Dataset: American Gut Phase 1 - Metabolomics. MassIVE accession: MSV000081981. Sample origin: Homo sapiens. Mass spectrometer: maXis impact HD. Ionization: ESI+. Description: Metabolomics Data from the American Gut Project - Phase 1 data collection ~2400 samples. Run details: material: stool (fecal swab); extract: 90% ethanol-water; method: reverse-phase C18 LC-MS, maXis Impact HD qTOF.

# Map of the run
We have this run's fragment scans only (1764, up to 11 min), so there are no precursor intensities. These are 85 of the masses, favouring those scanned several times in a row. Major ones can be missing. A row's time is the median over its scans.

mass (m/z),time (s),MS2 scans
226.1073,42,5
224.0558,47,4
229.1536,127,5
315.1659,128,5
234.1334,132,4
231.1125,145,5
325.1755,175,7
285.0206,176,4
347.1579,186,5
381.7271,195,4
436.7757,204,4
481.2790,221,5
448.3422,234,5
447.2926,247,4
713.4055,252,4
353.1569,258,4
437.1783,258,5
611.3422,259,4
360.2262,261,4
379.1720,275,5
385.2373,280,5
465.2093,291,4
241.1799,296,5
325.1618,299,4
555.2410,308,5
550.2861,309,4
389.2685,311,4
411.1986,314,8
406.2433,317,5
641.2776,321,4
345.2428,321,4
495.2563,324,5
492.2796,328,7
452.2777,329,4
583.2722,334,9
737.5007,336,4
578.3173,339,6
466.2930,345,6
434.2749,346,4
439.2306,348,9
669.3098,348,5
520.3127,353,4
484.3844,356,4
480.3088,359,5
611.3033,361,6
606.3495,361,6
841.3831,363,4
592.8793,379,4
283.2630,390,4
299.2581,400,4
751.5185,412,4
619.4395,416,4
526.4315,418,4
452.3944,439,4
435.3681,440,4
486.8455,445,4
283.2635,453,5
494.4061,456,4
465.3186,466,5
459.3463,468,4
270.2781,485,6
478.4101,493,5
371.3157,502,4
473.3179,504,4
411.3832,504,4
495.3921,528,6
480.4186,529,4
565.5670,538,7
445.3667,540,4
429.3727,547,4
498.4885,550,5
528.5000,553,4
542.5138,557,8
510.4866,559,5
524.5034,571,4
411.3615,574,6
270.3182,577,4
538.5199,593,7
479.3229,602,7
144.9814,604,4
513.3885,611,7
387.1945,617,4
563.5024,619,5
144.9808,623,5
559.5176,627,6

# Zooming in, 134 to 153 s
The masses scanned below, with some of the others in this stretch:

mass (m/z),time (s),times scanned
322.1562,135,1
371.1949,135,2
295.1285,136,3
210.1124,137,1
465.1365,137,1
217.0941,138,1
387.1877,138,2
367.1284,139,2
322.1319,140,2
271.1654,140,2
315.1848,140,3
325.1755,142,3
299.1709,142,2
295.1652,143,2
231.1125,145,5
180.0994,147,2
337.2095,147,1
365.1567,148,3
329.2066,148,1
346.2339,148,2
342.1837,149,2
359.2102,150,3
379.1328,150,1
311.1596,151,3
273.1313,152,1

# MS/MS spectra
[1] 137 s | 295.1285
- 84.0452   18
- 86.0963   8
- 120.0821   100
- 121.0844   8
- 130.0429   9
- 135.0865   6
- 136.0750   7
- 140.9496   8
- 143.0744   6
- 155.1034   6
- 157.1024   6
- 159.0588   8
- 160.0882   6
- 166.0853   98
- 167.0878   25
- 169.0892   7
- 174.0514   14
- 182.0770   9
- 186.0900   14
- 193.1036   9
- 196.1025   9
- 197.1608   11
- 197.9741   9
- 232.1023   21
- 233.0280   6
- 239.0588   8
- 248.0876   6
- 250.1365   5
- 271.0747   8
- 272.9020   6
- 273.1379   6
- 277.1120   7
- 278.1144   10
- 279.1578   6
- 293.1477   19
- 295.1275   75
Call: The ion is C14H19N2O5+.

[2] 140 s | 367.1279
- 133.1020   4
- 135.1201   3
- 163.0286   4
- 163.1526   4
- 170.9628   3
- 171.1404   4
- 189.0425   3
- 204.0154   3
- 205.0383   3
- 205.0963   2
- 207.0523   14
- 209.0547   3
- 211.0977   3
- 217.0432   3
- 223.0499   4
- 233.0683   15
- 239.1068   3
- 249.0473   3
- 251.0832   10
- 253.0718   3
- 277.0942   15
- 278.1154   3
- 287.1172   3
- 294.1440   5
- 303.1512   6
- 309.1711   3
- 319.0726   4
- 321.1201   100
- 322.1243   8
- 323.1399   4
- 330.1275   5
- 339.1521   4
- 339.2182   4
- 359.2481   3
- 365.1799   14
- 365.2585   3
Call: Ion formula probably C20H19N2O5+. A better scan would help confirm this.

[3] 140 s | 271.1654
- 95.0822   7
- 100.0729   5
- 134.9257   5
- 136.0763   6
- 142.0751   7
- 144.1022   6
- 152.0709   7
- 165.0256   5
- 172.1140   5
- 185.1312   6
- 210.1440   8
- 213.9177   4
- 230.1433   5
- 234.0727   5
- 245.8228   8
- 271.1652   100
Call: Ion formula probably C13H23N2O4+. Another ion of the same compound would help confirm this.

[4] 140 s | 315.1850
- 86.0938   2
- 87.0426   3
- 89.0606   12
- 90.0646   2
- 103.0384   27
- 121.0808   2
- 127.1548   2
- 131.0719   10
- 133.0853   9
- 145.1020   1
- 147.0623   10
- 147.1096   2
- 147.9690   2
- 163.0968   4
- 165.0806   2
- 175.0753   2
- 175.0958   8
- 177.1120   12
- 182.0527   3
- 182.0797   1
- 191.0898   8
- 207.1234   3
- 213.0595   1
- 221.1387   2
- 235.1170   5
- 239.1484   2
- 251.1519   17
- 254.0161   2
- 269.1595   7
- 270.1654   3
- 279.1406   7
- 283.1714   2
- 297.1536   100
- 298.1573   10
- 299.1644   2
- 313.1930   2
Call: Probably not a sample metabolite as such: magnesium adduct ion, MgC15H31O3S+. Estimated probability 0.50.

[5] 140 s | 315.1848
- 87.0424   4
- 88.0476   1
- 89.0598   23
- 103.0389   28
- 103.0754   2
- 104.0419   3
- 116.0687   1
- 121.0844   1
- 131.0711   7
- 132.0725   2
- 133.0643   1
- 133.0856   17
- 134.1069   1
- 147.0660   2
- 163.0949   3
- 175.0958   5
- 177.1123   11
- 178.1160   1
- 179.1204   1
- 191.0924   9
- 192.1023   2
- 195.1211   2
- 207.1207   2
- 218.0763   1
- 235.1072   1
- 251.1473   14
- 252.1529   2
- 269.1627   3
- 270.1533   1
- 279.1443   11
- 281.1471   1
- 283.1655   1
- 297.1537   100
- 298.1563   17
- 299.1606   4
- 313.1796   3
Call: Probably not a sample metabolite as such: magnesium adduct ion, MgC15H31O3S+. Estimated probability 0.50.

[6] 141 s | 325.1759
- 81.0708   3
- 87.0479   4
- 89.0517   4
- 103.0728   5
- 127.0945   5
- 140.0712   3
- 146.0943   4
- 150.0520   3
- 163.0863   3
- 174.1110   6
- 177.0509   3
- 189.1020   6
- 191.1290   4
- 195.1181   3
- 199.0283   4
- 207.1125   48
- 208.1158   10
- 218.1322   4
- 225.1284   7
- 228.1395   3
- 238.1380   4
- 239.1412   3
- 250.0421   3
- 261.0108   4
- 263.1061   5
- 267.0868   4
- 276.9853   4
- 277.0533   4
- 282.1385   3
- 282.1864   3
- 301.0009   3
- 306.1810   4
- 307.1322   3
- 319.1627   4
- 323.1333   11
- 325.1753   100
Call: Ion formula probably C16H25N2O5+. Estimated probability 0.60.
Peaks: 140.0712 C7H10NO2+; 163.0863 C9H11N2O+; 174.1110 C8H16NO3+; 177.0509 C5H9N2O5+; 189.1020 C11H13N2O+; 207.1125 C11H15N2O2+; 325.1753 C16H25N2O5+ precursor

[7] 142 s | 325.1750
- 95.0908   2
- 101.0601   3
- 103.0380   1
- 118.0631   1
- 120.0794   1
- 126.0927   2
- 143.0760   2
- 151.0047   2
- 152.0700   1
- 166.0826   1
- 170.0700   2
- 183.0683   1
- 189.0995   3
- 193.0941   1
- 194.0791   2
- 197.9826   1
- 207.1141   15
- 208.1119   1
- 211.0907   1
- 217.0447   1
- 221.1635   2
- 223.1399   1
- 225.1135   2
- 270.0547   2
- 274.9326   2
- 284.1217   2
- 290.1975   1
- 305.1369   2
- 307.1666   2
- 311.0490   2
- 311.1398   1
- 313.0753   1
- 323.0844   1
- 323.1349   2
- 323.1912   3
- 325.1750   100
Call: Ion formula probably C16H25N2O5+. A better scan would help confirm this.

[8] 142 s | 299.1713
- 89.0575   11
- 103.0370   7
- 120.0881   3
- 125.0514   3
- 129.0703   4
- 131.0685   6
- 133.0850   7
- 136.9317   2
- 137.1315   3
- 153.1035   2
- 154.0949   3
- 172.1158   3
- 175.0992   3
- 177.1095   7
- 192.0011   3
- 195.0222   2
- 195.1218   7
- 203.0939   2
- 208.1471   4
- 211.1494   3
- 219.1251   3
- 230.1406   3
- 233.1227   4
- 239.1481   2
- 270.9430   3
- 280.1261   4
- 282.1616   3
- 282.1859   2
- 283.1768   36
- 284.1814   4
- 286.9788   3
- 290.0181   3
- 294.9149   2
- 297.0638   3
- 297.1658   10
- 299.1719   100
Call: Small ions: 137.1315 C10H17+. Candidate ion formulas, none certain: C13H23N4O4+, score 0.18. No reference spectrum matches.

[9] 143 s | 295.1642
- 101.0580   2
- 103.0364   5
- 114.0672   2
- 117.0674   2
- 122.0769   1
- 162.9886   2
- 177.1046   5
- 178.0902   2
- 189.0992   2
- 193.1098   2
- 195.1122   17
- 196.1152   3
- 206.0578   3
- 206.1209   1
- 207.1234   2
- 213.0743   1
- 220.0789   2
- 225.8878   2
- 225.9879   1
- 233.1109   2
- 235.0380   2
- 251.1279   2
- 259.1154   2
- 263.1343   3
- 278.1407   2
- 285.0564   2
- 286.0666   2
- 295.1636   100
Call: Ion formula probably C15H23N2O4+. A better scan would help confirm this.

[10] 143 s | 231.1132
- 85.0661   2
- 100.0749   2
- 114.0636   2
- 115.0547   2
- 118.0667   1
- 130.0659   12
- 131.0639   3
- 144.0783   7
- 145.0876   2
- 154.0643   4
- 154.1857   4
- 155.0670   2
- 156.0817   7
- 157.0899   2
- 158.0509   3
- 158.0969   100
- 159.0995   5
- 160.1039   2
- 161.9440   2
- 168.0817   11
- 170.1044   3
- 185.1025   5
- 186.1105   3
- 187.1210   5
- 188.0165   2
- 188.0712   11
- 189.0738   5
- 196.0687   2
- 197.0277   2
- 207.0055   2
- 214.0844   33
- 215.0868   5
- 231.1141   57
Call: Small ions: 158.0969 C11H12N+, 130.0659 C9H8N+. Formula: undetermined. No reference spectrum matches.

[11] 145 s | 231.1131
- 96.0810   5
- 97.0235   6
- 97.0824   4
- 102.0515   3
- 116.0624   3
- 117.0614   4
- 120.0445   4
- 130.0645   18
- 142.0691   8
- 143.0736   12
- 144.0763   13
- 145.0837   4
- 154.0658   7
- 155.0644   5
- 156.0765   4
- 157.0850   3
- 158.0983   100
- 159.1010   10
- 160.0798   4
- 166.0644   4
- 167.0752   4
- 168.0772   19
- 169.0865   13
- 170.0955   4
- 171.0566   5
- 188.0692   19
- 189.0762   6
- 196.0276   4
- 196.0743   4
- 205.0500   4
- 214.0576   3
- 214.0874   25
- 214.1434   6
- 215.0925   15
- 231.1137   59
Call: The ion is C13H15N2O2+. A better scan would help confirm this.

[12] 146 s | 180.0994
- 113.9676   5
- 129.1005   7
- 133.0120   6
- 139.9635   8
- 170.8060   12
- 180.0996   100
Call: Ion formula probably C8H15NNaO2+. A better scan would help confirm this.

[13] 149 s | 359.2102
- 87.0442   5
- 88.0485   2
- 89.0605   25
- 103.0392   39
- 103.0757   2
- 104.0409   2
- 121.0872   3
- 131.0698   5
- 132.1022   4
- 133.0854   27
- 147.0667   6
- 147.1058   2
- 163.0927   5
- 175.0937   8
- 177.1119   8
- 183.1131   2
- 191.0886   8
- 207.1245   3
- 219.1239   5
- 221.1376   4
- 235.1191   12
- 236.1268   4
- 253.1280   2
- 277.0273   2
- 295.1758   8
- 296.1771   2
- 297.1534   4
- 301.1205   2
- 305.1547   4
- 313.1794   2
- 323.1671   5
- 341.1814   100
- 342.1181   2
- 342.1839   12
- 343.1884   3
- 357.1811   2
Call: Probably not a sample metabolite as such: magnesium adduct ion, MgC17H35O4S+. Estimated probability 0.81.

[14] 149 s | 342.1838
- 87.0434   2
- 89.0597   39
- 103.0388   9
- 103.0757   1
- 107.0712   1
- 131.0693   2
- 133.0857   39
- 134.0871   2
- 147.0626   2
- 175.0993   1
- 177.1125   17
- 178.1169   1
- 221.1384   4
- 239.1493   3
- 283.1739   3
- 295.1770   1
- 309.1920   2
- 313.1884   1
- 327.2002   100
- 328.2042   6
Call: Probably not a sample metabolite as such: magnesium adduct ion, MgC18H28N3S+. Estimated probability 0.64.

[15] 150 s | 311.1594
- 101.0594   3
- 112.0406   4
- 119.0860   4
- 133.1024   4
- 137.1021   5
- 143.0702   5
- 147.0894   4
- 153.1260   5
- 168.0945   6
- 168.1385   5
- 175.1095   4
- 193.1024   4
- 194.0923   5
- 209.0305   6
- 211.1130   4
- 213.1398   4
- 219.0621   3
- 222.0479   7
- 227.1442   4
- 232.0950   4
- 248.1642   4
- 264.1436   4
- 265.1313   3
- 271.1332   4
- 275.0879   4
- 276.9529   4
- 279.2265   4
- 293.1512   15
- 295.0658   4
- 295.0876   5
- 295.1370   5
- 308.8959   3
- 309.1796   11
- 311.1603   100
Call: Small ions: 168.1385 C10H18NO+, 143.0702 C7H11O3+, 119.0860 C9H11+. Formula: undetermined. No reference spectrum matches.

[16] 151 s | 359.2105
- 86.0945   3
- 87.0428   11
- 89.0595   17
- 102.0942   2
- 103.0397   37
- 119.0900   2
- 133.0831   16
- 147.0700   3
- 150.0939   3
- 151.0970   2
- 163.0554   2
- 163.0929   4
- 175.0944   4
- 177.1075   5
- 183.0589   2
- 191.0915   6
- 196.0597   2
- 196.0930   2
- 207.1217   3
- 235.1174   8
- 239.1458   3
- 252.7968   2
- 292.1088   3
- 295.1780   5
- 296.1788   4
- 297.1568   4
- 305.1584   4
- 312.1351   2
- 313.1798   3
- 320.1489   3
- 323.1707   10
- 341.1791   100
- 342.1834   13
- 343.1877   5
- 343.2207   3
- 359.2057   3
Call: Probably not a sample metabolite as such: magnesium adduct ion, MgC17H35O4S+. Estimated probability 0.81.

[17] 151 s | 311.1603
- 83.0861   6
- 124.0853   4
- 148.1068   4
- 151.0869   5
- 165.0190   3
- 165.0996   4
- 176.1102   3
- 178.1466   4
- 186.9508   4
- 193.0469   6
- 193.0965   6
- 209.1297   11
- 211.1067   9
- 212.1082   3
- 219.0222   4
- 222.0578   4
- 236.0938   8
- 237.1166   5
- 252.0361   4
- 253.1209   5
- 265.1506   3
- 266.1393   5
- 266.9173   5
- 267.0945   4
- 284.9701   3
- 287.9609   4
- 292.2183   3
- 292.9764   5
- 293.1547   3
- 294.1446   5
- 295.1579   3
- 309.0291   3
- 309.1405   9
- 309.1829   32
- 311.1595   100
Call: Mass differences fit CH3NO to 266.1393. Small ions: 83.0861 C6H11+. Formula: undetermined. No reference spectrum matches.

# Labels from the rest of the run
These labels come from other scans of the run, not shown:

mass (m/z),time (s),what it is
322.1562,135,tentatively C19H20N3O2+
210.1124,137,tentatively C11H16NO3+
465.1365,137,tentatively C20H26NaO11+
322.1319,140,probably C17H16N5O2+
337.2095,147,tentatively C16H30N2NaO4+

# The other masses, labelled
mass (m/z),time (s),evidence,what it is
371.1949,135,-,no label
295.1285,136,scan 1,probably C14H19N2O5+
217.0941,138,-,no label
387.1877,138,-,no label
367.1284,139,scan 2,tentatively C20H19N2O5+
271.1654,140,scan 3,tentatively C13H23N2O4+
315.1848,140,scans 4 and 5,"probably a magnesium adduct ion, in a PEG-type series, so probably a contaminant"
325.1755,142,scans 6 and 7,tentatively C16H25N2O5+
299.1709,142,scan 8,no label
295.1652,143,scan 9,tentatively C15H23N2O4+
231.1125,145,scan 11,probably C13H15N2O2+
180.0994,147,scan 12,tentatively C8H15NNaO2+
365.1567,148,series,"likely an ethoxylated polymer, one of a series 44.026 Da apart in neutral mass"
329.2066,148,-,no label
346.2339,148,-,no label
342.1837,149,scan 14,"probably a magnesium adduct ion, in a PEG-type series, so probably a contaminant"
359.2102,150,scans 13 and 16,"probably a magnesium adduct ion, in a PEG-type series, so probably a contaminant"
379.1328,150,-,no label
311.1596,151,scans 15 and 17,no label
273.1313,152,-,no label